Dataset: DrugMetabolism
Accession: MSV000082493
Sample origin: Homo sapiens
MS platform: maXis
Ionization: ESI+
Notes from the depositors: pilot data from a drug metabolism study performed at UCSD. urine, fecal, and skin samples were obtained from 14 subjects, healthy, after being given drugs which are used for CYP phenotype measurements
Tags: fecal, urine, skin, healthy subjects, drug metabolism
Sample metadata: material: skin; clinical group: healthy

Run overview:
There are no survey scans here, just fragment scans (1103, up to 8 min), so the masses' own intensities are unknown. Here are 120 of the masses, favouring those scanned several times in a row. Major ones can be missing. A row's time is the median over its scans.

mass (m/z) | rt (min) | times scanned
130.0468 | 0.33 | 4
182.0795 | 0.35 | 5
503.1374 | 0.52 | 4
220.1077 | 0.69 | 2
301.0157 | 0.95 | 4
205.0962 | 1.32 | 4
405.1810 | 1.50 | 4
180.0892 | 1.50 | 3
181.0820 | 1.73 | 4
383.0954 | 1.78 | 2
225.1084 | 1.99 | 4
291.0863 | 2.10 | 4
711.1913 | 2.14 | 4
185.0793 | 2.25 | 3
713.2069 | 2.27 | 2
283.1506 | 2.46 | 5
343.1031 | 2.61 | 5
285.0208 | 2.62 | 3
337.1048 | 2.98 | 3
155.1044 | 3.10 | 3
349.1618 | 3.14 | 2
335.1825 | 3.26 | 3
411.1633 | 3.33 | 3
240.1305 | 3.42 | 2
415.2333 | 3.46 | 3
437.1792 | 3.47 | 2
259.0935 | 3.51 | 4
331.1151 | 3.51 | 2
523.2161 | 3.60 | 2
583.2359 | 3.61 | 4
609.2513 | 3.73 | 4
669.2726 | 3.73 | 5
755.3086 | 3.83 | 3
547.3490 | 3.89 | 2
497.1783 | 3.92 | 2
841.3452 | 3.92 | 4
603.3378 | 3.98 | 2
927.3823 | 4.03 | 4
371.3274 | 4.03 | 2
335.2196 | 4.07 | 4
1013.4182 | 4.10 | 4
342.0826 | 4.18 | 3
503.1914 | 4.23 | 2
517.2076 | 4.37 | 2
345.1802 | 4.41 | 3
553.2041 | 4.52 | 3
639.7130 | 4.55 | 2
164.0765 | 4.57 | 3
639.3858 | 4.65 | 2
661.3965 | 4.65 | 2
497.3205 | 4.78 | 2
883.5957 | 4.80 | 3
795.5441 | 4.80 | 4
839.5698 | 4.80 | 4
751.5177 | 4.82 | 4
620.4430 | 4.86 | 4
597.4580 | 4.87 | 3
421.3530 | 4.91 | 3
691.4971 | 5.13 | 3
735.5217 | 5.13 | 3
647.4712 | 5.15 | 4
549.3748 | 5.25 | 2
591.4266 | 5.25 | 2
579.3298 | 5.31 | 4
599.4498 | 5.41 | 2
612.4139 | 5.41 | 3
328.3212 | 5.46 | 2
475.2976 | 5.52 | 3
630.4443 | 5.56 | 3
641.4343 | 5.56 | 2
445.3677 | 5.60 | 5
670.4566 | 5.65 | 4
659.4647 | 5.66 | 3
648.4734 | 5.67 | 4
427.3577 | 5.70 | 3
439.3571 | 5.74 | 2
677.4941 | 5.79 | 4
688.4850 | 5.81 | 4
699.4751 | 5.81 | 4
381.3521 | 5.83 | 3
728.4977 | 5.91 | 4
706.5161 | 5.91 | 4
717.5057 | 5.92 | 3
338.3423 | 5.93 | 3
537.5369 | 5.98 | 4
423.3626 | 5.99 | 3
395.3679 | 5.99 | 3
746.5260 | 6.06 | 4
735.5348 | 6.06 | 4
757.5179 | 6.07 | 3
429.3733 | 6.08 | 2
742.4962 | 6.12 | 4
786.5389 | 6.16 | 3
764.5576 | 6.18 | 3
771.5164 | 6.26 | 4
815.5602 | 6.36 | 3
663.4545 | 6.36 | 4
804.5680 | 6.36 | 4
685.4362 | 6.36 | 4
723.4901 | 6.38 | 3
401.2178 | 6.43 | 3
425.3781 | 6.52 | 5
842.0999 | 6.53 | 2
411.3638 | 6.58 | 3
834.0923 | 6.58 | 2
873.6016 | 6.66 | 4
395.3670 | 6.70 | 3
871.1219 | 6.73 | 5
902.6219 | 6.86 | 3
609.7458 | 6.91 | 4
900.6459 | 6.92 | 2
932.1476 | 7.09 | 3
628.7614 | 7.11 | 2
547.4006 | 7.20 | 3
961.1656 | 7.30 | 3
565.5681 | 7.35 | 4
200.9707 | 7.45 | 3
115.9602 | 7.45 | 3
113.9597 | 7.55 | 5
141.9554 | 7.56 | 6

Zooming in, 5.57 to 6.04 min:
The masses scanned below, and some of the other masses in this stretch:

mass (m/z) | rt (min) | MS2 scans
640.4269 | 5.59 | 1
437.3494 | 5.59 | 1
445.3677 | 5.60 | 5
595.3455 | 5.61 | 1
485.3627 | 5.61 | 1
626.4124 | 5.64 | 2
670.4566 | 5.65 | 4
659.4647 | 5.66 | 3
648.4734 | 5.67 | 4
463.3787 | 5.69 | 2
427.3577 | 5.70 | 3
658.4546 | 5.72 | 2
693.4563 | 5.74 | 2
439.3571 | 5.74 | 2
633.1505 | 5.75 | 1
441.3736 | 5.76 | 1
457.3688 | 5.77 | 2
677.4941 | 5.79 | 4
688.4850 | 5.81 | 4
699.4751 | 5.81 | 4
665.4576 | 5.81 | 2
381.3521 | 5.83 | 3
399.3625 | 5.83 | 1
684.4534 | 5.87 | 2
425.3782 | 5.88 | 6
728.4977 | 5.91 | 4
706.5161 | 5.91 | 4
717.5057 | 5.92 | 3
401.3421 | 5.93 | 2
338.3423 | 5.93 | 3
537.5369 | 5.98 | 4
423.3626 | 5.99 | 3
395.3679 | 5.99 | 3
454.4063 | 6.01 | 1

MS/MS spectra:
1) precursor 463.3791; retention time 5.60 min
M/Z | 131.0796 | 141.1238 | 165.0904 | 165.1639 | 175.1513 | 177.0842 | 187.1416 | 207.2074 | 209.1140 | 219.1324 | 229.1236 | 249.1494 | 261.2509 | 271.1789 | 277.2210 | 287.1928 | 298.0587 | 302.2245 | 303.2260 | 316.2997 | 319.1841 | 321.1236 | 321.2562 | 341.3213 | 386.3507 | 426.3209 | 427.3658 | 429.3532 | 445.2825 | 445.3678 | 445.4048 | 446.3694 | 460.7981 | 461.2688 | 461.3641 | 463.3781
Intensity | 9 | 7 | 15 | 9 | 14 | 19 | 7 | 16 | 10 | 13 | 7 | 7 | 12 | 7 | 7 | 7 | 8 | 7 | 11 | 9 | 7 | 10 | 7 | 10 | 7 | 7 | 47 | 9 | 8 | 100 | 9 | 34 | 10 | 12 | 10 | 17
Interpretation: Best ion formula, uncertain: C29H51O4+.
Peaks: 165.0904: C10H13O2+; 165.1639: C12H21+; 229.1236: C15H17O2+; 249.1494: C15H21O3+; 341.3213: C25H41+; 445.3678: C29H49O3+ (loss of H2O); 463.3781: C29H51O4+ (precursor)

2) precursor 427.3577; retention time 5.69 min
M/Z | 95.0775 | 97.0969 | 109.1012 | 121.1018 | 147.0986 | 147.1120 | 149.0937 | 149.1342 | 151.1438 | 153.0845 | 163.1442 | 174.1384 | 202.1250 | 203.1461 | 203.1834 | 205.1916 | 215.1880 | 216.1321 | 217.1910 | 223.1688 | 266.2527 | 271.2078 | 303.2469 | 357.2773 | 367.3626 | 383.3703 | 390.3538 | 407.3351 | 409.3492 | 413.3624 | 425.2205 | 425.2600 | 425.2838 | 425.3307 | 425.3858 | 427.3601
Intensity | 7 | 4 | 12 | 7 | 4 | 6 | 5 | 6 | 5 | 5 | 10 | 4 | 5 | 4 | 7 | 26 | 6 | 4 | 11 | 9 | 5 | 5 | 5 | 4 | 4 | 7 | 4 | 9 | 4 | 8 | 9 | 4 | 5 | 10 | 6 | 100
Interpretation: Best ion formula, uncertain: C29H47O2+.

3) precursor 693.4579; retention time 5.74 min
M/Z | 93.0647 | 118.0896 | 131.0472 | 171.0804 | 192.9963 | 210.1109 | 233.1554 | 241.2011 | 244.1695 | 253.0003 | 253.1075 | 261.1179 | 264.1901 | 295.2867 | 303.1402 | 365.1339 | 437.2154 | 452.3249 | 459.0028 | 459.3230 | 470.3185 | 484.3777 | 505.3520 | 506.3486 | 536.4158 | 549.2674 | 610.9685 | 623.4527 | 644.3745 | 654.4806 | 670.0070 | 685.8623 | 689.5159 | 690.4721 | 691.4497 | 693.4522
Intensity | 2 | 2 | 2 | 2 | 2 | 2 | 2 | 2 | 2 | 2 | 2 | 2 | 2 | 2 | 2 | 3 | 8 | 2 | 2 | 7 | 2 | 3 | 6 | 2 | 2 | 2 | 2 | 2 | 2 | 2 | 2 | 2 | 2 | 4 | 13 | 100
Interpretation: The ion is C37H66NaO10+. This ion alone may not settle the call.

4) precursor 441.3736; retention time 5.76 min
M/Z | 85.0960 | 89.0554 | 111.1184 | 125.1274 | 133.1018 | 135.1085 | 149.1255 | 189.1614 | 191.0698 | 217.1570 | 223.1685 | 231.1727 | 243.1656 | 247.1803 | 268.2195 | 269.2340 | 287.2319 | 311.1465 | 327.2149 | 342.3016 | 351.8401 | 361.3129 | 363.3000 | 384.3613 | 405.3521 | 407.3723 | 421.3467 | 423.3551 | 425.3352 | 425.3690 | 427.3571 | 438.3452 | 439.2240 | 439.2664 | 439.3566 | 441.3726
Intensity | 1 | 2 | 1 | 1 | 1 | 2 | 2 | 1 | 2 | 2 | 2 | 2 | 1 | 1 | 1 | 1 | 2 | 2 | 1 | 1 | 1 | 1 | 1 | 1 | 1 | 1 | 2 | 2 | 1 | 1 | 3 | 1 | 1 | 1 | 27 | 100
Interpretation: Best ion formula, uncertain: C30H49O2+.

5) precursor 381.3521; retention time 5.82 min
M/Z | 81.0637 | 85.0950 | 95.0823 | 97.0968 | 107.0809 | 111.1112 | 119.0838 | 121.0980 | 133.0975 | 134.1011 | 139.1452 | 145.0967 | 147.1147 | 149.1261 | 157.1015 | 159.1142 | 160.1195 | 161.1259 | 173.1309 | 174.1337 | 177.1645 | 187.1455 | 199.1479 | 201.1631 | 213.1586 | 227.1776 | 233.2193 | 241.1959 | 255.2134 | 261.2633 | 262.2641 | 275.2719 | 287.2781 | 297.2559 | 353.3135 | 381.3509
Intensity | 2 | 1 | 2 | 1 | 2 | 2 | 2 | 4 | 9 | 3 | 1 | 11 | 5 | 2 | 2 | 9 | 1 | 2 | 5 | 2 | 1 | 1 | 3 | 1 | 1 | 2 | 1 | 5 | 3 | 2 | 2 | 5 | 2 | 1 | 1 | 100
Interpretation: The ion is C28H45+.

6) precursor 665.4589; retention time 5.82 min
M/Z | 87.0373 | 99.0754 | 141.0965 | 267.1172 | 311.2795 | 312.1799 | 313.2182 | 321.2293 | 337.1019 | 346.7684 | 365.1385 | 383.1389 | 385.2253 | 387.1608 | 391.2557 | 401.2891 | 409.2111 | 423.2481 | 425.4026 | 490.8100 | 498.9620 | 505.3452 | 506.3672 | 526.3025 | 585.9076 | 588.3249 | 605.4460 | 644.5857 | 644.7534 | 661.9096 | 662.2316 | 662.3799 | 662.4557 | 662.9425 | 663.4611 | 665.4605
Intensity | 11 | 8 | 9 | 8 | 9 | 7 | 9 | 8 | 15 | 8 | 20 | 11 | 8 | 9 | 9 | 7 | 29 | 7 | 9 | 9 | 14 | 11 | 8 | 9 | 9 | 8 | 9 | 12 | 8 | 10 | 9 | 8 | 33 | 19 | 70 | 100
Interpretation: Best ion formula, uncertain: C36H66NaO9+. This ion alone may not settle the call.

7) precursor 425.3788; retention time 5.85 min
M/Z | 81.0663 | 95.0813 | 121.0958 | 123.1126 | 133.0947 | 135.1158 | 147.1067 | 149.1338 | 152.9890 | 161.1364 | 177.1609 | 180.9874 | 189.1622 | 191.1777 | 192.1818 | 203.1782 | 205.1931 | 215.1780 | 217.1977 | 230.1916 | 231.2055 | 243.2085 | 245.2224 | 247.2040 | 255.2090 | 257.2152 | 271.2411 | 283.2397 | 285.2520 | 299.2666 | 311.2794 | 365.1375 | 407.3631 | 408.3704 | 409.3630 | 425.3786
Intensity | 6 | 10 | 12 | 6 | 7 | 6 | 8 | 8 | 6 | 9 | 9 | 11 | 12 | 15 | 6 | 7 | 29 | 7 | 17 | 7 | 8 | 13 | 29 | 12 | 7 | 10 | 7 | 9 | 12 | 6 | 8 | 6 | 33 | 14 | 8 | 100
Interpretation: The ion is C30H49O+.

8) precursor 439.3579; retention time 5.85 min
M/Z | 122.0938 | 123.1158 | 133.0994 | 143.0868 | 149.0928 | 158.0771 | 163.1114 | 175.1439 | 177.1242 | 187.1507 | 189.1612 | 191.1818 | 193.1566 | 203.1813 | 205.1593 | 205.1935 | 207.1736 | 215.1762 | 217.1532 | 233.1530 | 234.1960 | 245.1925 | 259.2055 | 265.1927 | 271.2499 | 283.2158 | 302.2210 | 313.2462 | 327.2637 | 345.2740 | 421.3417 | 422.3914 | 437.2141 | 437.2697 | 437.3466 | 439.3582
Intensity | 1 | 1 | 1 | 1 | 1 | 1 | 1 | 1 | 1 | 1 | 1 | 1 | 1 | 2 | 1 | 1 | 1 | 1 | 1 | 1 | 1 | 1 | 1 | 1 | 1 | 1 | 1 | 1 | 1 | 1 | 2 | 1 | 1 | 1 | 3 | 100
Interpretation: Best ion formula, uncertain: C30H47O2+.

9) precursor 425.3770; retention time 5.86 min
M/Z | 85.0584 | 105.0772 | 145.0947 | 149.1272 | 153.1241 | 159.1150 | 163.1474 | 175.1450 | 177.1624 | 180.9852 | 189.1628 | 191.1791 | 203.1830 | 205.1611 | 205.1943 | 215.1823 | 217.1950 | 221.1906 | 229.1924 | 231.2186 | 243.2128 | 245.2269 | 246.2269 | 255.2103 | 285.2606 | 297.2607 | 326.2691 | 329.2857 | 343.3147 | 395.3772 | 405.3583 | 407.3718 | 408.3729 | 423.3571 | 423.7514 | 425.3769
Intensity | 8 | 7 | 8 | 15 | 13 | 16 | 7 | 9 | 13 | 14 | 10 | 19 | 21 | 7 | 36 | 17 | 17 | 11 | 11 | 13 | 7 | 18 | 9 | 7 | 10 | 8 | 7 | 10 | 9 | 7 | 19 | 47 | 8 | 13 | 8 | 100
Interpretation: The ion is C30H49O+.

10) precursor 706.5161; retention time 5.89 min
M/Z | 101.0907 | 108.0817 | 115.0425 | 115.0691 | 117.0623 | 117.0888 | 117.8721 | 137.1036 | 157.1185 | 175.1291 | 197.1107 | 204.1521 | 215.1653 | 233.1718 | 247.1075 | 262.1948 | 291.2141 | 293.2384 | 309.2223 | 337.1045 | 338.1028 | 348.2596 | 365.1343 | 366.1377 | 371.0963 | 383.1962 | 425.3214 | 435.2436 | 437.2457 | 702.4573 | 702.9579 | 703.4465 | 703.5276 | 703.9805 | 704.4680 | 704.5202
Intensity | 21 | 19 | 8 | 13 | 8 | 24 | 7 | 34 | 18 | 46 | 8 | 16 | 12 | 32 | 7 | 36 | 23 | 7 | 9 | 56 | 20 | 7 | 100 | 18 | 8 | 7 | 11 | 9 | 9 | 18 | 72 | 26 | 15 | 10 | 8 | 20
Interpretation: Best ion formula, uncertain: C41H73NO6P+. This ion alone may not settle the call.

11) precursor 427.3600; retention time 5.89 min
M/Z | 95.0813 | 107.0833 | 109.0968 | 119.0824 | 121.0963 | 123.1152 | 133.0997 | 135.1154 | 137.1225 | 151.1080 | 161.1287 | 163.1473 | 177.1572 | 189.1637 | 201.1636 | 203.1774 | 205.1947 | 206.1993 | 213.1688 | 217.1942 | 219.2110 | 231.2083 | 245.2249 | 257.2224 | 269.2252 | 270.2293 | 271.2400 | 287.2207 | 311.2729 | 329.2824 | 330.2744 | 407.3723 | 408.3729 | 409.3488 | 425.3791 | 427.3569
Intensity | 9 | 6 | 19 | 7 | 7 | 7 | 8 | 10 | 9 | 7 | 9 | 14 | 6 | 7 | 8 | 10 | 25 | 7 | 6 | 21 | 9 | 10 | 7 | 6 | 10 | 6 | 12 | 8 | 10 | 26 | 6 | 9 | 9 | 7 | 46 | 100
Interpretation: Best ion formula, uncertain: C29H47O2+. This scan alone may not settle the call.
Peaks: 107.0833: C8H11+; 123.1152: C9H15+; 133.0997: C10H13+; 135.1154: C10H15+; 163.1473: C12H19+; 189.1637: C14H21+; 201.1636: C15H21+; 203.1774: C15H23+; 205.1947: C15H25+; 217.1942: C16H25+; 219.2110: C16H27+; 231.2083: C17H27+; 245.2249: C18H29+; 269.2252: C20H29+; 271.2400: C20H31+; 311.2729: C23H35+; 329.2824: C23H37O+ (loss of C6H10O); 409.3488: C29H45O+ (loss of H2O); 427.3569: C29H47O2+ (precursor)

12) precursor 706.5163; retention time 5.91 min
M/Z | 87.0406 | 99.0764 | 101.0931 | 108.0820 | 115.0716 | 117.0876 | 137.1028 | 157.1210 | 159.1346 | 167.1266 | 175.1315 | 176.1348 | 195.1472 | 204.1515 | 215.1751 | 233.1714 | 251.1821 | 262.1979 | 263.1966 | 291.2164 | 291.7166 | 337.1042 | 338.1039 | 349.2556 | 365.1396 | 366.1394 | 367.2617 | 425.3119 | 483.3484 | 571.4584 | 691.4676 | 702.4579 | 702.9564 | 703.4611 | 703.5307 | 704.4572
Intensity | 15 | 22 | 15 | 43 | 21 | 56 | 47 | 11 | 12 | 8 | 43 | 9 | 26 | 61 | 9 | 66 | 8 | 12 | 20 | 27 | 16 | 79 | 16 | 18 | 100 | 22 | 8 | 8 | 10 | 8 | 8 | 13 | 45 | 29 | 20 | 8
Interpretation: Best ion formula, uncertain: C41H73NO6P+. This ion alone may not settle the call.

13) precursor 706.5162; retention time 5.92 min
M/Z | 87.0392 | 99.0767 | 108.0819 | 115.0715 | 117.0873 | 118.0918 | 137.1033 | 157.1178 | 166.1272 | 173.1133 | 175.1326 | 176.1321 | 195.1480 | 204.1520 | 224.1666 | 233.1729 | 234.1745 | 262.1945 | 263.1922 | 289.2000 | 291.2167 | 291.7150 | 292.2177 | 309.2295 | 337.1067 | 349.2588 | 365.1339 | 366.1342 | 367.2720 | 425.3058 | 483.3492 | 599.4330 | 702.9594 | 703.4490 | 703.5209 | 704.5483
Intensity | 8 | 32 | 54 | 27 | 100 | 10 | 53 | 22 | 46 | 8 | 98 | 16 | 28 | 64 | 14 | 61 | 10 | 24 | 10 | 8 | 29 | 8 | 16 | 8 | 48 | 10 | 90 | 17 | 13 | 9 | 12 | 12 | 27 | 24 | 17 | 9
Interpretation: Best ion formula, uncertain: C41H73NO6P+. This ion alone may not settle the call.

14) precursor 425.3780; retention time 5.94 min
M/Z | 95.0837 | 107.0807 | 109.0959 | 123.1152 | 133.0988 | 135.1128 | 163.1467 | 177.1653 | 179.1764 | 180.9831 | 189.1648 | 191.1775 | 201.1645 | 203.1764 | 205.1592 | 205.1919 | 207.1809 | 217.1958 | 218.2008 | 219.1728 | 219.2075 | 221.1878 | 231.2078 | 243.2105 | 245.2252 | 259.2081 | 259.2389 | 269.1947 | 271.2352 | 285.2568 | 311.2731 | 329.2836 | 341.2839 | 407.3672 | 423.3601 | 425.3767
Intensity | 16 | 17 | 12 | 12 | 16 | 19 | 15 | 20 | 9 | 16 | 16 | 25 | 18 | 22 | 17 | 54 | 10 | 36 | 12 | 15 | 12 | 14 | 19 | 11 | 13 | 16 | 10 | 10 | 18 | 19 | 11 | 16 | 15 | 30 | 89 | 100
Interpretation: The ion is C30H49O+.
Candidates, with the chance of each: Protopanaxadiol, CC(C)=CCCC(C)(O)C1CCC2(C)C1C(O)CC1C3(C)CCC(O)C(C)(C)C3CCC12C as [M+H-2H2O]+: 10%; Betulin, C=C(C)C1CCC2(CO)CCC3(C)C(CCC4C5(C)CCC(O)C(C)(C)C5CCC43C)C12 as [M+H-H2O]+: 7%; other: 83%
Peaks: 95.0837: C7H11+; 123.1152: C9H15+; 163.1467: C12H19+; 189.1648: C14H21+; 191.1775: C14H23+; 201.1645: C15H21+; 203.1764: C15H23+; 205.1592: C14H21O+; 205.1919: C15H25+; 217.1958: C16H25+; 219.1728: C15H23O+; 219.2075: C16H27+; 221.1878: C15H25O+; 231.2078: C17H27+; 243.2105: C18H27+; 245.2252: C18H29+; 259.2389: C19H31+; 285.2568: C21H33+; 311.2731: C23H35+; 329.2836: C23H37O+ (loss of C7H12); 341.2839: C24H37O+ (loss of C6H12); 407.3672: C30H47+ (loss of H2O); 425.3767: C30H49O+ (precursor)

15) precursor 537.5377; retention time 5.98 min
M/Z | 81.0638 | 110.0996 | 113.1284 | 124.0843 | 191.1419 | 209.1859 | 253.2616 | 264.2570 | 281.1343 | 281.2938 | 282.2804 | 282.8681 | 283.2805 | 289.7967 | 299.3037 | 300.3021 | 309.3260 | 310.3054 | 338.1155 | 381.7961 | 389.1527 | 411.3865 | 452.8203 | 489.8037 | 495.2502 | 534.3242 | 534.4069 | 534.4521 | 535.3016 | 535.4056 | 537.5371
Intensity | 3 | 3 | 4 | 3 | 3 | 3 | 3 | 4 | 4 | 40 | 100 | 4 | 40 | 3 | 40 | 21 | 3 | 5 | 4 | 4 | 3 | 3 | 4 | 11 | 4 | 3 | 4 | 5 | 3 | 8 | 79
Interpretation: [M+H]+ of C34H68N2O2; a weak lead is N-[2-(hexadecanoylamino)ethyl]hexadecanamide, CCCCCCCCCCCCCCCC(=O)NCCNC(=O)CCCCCCCCCCCCCCC or something close to it. Class: Fatty Acyls. This scan alone may not settle the call.
Peaks: 281.2938: C18H37N2+; 282.2804: C18H36NO+; 299.3037: C18H39N2O+; 537.5371: C34H69N2O2+ (precursor)

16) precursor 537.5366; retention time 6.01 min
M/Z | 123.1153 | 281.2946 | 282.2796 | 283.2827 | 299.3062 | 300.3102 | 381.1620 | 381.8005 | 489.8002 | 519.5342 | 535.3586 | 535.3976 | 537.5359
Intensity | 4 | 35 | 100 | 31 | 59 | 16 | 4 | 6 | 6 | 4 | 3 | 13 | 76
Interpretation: [M+H]+ of C34H68N2O2; a weak lead is N-[2-(hexadecanoylamino)ethyl]hexadecanamide, CCCCCCCCCCCCCCCC(=O)NCCNC(=O)CCCCCCCCCCCCCCC or something close to it.
Peaks: 281.2946: C18H37N2+; 282.2796: C18H36NO+; 299.3062: C18H39N2O+; 537.5359: C34H69N2O2+ (precursor)

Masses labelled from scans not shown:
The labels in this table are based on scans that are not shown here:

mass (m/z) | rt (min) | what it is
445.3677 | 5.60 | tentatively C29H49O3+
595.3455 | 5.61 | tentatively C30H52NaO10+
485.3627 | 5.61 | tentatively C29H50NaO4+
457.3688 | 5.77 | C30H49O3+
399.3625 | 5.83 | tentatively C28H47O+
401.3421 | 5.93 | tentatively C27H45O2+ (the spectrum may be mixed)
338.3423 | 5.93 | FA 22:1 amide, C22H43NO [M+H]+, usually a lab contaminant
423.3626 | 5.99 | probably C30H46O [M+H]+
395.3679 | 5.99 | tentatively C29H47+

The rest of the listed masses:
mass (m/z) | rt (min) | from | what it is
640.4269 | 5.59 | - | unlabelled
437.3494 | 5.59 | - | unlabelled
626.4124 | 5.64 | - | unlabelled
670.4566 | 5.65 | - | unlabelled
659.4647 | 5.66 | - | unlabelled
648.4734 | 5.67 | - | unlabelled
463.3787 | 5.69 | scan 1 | tentatively C29H51O4+
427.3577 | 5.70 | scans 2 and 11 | tentatively C29H47O2+
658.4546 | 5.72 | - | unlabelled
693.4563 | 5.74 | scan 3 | probably C37H66NaO10+
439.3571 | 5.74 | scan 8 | tentatively C30H47O2+
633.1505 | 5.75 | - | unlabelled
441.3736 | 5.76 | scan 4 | tentatively C30H49O2+
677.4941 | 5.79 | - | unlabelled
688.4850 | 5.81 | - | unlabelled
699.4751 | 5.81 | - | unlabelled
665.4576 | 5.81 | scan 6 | tentatively C36H66NaO9+
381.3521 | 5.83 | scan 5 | probably C28H45+
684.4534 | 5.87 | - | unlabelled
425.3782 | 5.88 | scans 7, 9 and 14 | probably C30H49O+
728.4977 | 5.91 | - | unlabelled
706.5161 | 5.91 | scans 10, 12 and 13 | tentatively C41H73NO6P+
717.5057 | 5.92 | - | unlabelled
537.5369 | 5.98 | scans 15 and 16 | tentatively N-[2-(hexadecanoylamino)ethyl]hexadecanamide or an isomer, C34H68N2O2 [M+H]+, usually a lab contaminant
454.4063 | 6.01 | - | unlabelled